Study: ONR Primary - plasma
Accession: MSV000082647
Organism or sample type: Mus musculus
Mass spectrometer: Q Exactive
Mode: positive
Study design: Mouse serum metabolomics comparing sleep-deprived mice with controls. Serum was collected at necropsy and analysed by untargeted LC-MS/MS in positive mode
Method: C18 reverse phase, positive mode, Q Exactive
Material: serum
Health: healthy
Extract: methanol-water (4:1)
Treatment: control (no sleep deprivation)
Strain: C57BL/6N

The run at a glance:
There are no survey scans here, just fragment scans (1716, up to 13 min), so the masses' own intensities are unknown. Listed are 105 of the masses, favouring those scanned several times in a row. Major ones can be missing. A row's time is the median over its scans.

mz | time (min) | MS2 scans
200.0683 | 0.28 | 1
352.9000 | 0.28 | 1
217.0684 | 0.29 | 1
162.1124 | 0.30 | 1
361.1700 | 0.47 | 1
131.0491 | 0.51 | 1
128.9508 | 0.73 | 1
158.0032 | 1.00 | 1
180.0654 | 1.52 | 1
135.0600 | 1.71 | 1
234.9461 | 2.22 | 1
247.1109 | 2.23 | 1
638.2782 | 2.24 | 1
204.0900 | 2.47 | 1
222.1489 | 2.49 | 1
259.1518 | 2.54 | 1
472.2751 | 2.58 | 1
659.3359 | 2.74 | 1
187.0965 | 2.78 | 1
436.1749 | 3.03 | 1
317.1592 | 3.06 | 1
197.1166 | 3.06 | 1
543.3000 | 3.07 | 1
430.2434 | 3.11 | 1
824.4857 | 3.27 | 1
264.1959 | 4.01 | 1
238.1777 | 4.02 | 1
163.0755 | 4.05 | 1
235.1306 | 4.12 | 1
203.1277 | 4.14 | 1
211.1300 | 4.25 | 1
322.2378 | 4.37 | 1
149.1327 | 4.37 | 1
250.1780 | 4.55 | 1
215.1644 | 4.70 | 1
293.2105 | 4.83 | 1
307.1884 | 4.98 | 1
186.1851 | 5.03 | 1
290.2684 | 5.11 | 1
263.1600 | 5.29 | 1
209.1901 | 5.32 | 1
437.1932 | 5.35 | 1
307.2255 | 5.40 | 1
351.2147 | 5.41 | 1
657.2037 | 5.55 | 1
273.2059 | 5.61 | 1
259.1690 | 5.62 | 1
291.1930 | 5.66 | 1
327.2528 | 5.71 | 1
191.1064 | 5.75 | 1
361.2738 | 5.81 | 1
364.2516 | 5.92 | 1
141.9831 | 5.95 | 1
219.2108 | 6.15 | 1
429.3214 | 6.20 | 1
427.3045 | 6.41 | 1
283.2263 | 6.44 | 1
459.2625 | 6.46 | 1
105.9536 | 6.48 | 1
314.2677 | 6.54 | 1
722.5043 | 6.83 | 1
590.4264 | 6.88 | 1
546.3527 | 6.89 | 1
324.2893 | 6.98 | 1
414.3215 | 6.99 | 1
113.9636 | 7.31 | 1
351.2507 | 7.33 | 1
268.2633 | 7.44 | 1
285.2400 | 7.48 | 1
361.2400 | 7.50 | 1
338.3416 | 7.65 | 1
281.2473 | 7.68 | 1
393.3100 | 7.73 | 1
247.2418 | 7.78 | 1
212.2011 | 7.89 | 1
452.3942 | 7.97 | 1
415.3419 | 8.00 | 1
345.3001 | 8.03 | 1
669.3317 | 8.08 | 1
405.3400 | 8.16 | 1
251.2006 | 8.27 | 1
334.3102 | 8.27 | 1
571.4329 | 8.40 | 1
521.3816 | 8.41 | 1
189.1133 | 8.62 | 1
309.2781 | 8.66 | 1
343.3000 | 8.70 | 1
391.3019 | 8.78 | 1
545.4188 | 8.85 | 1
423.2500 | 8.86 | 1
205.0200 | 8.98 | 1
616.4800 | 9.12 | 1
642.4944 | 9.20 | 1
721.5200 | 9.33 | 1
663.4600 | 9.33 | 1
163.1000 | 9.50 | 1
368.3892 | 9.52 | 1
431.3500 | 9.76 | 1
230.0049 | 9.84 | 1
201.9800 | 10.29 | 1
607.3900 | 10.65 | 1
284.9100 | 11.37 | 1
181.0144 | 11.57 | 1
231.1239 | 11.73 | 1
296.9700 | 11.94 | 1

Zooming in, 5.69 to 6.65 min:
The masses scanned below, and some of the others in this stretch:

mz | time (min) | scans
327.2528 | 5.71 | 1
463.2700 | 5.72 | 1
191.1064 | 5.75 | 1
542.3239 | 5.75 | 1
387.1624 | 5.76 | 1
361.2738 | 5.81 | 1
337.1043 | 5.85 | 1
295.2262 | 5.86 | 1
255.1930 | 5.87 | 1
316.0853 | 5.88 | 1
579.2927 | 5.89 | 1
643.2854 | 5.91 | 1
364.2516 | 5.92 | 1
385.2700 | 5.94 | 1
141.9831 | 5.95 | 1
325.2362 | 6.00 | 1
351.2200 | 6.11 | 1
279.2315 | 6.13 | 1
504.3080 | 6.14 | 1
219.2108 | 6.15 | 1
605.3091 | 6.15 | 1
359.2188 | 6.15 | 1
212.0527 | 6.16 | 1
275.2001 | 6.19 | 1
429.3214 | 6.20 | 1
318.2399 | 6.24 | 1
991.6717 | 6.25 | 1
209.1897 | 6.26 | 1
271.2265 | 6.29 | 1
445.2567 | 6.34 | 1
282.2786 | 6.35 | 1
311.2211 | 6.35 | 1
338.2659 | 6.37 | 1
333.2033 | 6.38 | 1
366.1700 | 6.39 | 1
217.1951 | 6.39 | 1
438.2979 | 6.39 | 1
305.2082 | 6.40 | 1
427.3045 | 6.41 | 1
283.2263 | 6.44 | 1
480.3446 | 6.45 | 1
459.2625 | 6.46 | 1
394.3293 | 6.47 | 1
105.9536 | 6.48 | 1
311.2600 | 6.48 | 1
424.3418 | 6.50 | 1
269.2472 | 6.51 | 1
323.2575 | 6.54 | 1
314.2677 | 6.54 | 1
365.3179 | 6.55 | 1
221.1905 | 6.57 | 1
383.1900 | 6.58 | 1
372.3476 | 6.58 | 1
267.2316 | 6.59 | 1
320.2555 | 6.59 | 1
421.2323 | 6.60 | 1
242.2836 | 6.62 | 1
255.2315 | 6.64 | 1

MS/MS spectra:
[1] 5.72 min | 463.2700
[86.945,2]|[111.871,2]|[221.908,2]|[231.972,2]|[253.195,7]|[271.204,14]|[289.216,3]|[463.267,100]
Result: Ranked ion formulas (unconfirmed): C27H35N4O3+ 0.11. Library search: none.

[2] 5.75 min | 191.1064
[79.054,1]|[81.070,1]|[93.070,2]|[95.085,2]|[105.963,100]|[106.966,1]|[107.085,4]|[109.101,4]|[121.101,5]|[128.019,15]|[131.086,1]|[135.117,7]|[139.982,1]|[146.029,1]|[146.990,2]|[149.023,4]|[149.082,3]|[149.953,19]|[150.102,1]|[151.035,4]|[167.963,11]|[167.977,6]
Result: Tentative composition C12H15O2+. This spectrum alone may not be enough to confirm it. Some main peaks are unassigned, so the spectrum may be mixed.

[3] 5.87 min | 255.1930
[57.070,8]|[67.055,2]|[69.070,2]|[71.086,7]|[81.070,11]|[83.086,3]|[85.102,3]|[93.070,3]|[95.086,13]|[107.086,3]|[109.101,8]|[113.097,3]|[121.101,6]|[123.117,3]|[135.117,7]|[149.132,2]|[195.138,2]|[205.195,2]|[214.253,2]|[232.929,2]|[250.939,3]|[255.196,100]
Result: Small ions: 149.132 C11H17+, 85.102 C6H13+, 71.086 C5H11+, 57.070 C4H9+. Ranked ion formulas (unconfirmed): C13H28NaO3+ 0.17. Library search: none.

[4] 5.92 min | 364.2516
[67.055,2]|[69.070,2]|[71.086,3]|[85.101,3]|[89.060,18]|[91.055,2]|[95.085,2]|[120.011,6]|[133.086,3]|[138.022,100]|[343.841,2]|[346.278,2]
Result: C18H38NO4S+ fits the precursor's mass; [M+H]+ of C18H37NO4S. Structure not assigned.
Peak assignments: 120.011 C3H6NO2S+; 138.022 C3H8NO3S+

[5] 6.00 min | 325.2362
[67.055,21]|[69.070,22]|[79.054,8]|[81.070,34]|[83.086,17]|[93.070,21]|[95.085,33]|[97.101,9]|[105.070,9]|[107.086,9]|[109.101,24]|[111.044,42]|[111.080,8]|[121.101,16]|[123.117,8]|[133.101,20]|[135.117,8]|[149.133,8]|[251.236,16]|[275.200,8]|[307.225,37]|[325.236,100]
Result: The ion is C19H33O4+.
Peak assignments: 67.055 C5H7+; 69.070 C5H9+; 79.054 C6H7+; 81.070 C6H9+; 83.086 C6H11+; 93.070 C7H9+; 95.085 C7H11+; 97.101 C7H13+; 105.070 C8H9+; 107.086 C8H11+; 109.101 C8H13+; 111.044 C6H7O2+; 111.080 C7H11O+; 121.101 C9H13+; 123.117 C9H15+; 133.101 C10H13+; 135.117 C10H15+; 149.133 C11H17+; 275.200 C18H27O2+; 325.236 C19H33O4+ precursor

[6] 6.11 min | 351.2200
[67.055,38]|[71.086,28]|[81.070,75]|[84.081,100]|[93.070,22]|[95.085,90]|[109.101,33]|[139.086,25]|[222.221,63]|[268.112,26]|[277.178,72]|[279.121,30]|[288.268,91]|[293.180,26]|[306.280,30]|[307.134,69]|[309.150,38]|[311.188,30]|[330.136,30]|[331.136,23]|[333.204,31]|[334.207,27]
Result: Small ions: 109.101 C8H13+, 95.085 C7H11+, 93.070 C7H9+, 84.081 C5H10N+, 81.070 C6H9+, 71.086 C5H11+, 67.055 C5H7+. No confident formula. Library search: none.

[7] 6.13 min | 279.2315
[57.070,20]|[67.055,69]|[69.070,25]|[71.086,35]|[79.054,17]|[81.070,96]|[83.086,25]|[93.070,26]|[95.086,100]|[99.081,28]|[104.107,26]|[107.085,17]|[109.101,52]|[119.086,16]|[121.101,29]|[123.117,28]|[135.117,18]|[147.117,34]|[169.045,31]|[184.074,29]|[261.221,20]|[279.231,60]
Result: FA 18:2;O, C18H32O3, [M+H-H2O]+ (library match).
Peak assignments: 57.070 C4H9+; 67.055 C5H7+; 69.070 C5H9+; 71.086 C5H11+; 79.054 C6H7+; 81.070 C6H9+; 83.086 C6H11+; 93.070 C7H9+; 95.086 C7H11+; 99.081 C6H11O+; 107.085 C8H11+; 109.101 C8H13+; 119.086 C9H11+; 121.101 C9H13+; 123.117 C9H15+; 135.117 C10H15+; 147.117 C11H15+; 261.221 C18H29O+ loss of H2O; 279.231 C18H31O2+ precursor

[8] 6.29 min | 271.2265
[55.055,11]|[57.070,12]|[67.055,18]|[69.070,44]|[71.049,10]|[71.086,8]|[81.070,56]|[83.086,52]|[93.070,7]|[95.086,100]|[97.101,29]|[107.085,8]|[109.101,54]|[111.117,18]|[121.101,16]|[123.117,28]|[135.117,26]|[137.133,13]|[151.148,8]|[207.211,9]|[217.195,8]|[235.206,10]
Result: Level 3: related to the [M+H]+ ion of 8-hydroxy-8-(3-octyloxiran-2-yl)octanoic acid, CCCCCCCCC1OC1C(O)CCCCCCC(=O)O, with -C2H4O (-44.0262 Da). Likely C16H30O3, observed as [M+H]+. Treat the relationship as a lead only.
Peak assignments: 55.055 C4H7+; 57.070 C4H9+; 67.055 C5H7+; 69.070 C5H9+; 71.086 C5H11+; 81.070 C6H9+; 83.086 C6H11+; 93.070 C7H9+; 95.086 C7H11+; 97.101 C7H13+; 107.085 C8H11+; 109.101 C8H13+; 111.117 C8H15+; 121.101 C9H13+; 123.117 C9H15+; 135.117 C10H15+; 137.133 C10H17+; 217.195 C16H25+ loss of 3 H2O; 235.206 C16H27O+ loss of 2 H2O

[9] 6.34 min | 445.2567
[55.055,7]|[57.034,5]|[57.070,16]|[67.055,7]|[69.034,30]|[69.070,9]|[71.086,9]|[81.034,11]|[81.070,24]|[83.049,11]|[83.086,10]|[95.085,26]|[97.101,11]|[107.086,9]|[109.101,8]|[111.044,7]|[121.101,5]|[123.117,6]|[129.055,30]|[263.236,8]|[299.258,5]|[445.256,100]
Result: Small ions: 129.055 C6H9O3+, 123.117 C9H15+, 121.101 C9H13+, 111.044 C6H7O2+, 109.101 C8H13+, 107.086 C8H11+, 97.101 C7H13+, 95.085 C7H11+, 83.086 C6H11+, 83.049 C5H7O+, 81.070 C6H9+, 81.034 C5H5O+, 71.086 C5H11+, 69.070 C5H9+, 69.034 C4H5O+, 67.055 C5H7+, 57.070 C4H9+, 57.034 C3H5O+, 55.055 C4H7+. Ranked ion formulas (unconfirmed): C26H37O6+ 0.28. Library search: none.

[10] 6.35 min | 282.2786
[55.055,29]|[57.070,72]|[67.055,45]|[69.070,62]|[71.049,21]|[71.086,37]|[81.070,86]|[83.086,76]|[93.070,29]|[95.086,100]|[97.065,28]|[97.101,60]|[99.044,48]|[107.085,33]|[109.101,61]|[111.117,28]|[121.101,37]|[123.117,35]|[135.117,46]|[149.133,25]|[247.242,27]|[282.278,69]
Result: The ion is C18H36NO+.
Peak assignments: 55.055 C4H7+; 57.070 C4H9+; 67.055 C5H7+; 69.070 C5H9+; 71.049 C4H7O+; 71.086 C5H11+; 81.070 C6H9+; 83.086 C6H11+; 93.070 C7H9+; 95.086 C7H11+; 97.065 C6H9O+; 97.101 C7H13+; 107.085 C8H11+; 109.101 C8H13+; 111.117 C8H15+; 121.101 C9H13+; 123.117 C9H15+; 135.117 C10H15+; 149.133 C11H17+; 247.242 C18H31+ loss of H2O + NH3; 282.278 C18H36NO+ precursor

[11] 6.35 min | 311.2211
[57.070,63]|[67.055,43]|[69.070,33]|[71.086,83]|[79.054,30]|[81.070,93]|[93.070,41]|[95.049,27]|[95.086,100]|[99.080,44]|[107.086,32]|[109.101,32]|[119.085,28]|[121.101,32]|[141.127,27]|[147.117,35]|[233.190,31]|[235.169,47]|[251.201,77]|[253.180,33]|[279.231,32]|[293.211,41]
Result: Level 3: related to the [M+H-2H2O]+ ion of 8-hydroxy-8-(3-octyloxiran-2-yl)octanoic acid, CCCCCCCCC1OC1C(O)CCCCCCC(=O)O, with +O2 (+31.9898 Da). Ion formula C18H31O4+. The formula is firmer than the structure.
Peak assignments: 57.070 C4H9+; 67.055 C5H7+; 69.070 C5H9+; 71.086 C5H11+; 79.054 C6H7+; 81.070 C6H9+; 93.070 C7H9+; 95.086 C7H11+; 107.086 C8H11+; 109.101 C8H13+; 119.085 C9H11+; 121.101 C9H13+; 141.127 C9H17O+; 147.117 C11H15+; 251.201 C16H27O2+ loss of C2H4O2; 293.211 C18H29O3+ loss of H2O

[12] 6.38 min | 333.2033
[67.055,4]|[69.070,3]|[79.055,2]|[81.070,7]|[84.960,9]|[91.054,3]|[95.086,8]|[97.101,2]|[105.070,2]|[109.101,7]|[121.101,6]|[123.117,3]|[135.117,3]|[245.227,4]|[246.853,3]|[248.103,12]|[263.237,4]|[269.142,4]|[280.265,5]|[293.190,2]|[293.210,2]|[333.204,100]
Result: The ion is C18H30NaO4+. Another ion of the same compound would help confirm this.
Peak assignments: 67.055 C5H7+; 69.070 C5H9+; 79.055 C6H7+; 81.070 C6H9+; 91.054 C7H7+; 95.086 C7H11+; 97.101 C7H13+; 105.070 C8H9+; 109.101 C8H13+; 121.101 C9H13+; 123.117 C9H15+; 135.117 C10H15+; 248.103 C12H17NaO4+•; 333.204 C18H30NaO4+ precursor

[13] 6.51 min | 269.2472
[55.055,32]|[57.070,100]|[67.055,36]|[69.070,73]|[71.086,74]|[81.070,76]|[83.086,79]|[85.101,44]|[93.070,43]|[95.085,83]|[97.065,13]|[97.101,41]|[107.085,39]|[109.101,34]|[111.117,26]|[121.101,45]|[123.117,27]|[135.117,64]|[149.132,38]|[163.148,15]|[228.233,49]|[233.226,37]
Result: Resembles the [M+H]+ spectrum of FA 14:1 (m/z 227.2006); the precursor differs by +C3H6. That gives C17H32O2 ([M+H]+). Suggests C3H6 more (longer chain). The formula is firmer than the structure.
Peak assignments: 55.055 C4H7+; 57.070 C4H9+; 67.055 C5H7+; 69.070 C5H9+; 71.086 C5H11+; 81.070 C6H9+; 83.086 C6H11+; 85.101 C6H13+; 93.070 C7H9+; 95.085 C7H11+; 97.065 C6H9O+; 97.101 C7H13+; 107.085 C8H11+; 109.101 C8H13+; 111.117 C8H15+; 121.101 C9H13+; 123.117 C9H15+; 135.117 C10H15+; 233.226 C17H29+ loss of 2 H2O

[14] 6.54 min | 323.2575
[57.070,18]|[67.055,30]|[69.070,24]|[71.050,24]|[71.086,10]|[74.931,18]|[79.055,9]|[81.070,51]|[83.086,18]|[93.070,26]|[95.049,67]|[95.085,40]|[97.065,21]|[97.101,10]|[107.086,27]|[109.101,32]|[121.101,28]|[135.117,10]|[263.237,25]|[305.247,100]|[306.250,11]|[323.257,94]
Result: The ion is C20H35O3+.
Peak assignments: 57.070 C4H9+; 67.055 C5H7+; 69.070 C5H9+; 71.050 C4H7O+; 71.086 C5H11+; 79.055 C6H7+; 81.070 C6H9+; 83.086 C6H11+; 93.070 C7H9+; 95.049 C6H7O+; 95.085 C7H11+; 97.065 C6H9O+; 97.101 C7H13+; 107.086 C8H11+; 109.101 C8H13+; 121.101 C9H13+; 135.117 C10H15+; 263.237 C18H31O+ loss of C2H4O2; 305.247 C20H33O2+ loss of H2O; 323.257 C20H35O3+ precursor

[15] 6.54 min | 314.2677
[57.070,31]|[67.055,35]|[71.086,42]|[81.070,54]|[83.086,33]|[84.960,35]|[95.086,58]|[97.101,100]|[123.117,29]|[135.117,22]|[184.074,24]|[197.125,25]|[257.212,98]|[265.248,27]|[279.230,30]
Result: The ion is C18H36NO3+.
Peak assignments: 57.070 C4H9+; 67.055 C5H7+; 71.086 C5H11+; 81.070 C6H9+; 83.086 C6H11+; 95.086 C7H11+; 97.101 C7H13+; 123.117 C9H15+; 135.117 C10H15+; 257.212 C15H29O3+ loss of C3H7N

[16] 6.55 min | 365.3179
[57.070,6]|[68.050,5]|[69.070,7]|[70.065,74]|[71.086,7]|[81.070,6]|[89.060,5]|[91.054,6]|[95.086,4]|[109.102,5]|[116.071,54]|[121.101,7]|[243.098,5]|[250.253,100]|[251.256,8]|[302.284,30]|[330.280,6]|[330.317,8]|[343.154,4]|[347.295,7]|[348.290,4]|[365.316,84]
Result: Small ions: 121.101 C9H13+, 116.071 C5H10NO2+, 91.054 C7H7+, 89.060 C4H9O2+, 81.070 C6H9+, 71.086 C5H11+, 70.065 C4H8N+, 69.070 C5H9+, 68.050 C4H6N+, 57.070 C4H9+. No confident formula. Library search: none.

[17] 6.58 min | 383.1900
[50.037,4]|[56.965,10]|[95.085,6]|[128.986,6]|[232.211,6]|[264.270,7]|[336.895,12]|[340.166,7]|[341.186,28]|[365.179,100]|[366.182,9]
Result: Small ions: 95.085 C7H11+. Ranked ion formulas (unconfirmed): C21H27N4OS+ 0.34. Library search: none.

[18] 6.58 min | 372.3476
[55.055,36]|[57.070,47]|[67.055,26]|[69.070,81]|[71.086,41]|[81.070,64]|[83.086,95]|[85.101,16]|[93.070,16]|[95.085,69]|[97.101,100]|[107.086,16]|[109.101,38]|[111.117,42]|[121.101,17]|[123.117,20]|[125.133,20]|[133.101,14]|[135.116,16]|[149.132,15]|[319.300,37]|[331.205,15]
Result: The ion is C22H46NO3+.
Peak assignments: 55.055 C4H7+; 57.070 C4H9+; 67.055 C5H7+; 69.070 C5H9+; 71.086 C5H11+; 81.070 C6H9+; 83.086 C6H11+; 85.101 C6H13+; 93.070 C7H9+; 95.085 C7H11+; 97.101 C7H13+; 107.086 C8H11+; 109.101 C8H13+; 111.117 C8H15+; 121.101 C9H13+; 123.117 C9H15+; 125.133 C9H17+; 133.101 C10H13+; 135.116 C10H15+; 149.132 C11H17+; 319.300 C22H39O+ loss of 2 H2O + NH3

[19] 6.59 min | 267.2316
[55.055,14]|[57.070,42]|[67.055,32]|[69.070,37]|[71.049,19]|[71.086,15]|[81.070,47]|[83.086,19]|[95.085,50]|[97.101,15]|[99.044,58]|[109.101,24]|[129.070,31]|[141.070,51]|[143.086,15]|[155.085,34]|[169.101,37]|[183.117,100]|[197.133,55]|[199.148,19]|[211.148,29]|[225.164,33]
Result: The ion is C17H31O2+.

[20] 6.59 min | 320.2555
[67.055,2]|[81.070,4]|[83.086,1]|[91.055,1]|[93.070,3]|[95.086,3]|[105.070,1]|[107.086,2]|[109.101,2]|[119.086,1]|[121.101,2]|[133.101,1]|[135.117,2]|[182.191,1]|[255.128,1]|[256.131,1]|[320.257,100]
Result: The ion is C18H35NNaO2+. Another ion of the same compound would help confirm this.
Peak assignments: 67.055 C5H7+; 81.070 C6H9+; 83.086 C6H11+; 91.055 C7H7+; 93.070 C7H9+; 95.086 C7H11+; 105.070 C8H9+; 107.086 C8H11+; 109.101 C8H13+; 119.086 C9H11+; 121.101 C9H13+; 133.101 C10H13+; 135.117 C10H15+; 182.191 C12H24N+; 320.257 C18H35NNaO2+ precursor

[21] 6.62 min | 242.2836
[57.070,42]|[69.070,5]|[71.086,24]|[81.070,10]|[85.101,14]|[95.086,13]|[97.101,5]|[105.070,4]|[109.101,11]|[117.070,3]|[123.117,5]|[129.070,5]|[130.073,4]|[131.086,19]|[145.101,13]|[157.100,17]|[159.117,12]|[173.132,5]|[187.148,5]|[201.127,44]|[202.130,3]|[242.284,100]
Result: Tentative composition C16H36N+.

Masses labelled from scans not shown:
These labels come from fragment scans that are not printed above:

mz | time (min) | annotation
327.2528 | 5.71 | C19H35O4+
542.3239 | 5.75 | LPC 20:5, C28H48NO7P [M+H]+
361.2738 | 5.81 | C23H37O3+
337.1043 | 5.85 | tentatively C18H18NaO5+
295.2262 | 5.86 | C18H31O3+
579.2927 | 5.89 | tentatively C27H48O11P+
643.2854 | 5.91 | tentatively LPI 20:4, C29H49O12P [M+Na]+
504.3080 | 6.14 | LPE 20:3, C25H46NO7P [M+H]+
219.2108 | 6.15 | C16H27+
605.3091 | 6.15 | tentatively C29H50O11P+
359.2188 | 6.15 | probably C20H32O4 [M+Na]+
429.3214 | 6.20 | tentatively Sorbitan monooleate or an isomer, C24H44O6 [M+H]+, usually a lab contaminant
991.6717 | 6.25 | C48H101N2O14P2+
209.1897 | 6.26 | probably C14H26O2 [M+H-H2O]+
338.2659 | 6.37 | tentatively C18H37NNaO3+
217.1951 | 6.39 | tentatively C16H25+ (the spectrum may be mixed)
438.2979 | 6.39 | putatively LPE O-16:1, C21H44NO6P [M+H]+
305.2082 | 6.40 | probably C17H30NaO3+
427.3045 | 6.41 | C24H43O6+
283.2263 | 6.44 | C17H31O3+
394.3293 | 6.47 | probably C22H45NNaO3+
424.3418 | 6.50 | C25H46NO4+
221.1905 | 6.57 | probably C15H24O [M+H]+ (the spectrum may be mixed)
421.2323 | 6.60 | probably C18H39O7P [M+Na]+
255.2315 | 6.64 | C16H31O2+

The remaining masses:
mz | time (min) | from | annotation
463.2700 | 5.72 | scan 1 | unlabelled
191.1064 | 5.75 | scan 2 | tentatively C12H15O2+ (the spectrum may be mixed)
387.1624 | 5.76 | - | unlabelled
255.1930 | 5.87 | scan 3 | unlabelled
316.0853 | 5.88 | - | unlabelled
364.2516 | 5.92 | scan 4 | probably C18H37NO4S [M+H]+
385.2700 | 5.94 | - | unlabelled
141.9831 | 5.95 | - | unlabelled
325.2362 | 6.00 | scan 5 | C19H33O4+
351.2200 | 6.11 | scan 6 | unlabelled
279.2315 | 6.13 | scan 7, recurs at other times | putatively FA 18:2;O, C18H32O3 [M+H-H2O]+ (perhaps background, or a peak's tail)
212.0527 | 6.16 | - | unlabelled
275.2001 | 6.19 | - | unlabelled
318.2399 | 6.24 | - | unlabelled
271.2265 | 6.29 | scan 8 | probably C16H30O3 [M+H]+
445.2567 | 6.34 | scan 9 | unlabelled
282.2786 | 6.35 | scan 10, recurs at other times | C18H36NO+ (perhaps background, or a peak's tail)
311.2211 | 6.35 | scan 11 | C18H31O4+
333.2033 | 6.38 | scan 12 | probably C18H30NaO4+
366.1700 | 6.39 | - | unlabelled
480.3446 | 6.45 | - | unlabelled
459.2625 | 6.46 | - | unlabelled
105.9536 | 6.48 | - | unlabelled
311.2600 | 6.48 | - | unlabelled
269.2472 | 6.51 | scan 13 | probably C17H32O2 [M+H]+
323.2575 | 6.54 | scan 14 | C20H35O3+
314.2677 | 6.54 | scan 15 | C18H36NO3+
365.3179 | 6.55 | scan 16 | unlabelled
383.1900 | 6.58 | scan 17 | unlabelled
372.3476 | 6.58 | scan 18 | C22H46NO3+
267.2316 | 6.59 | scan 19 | probably C17H31O2+
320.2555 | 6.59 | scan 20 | probably C18H35NNaO2+
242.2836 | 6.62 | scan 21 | tentatively C16H36N+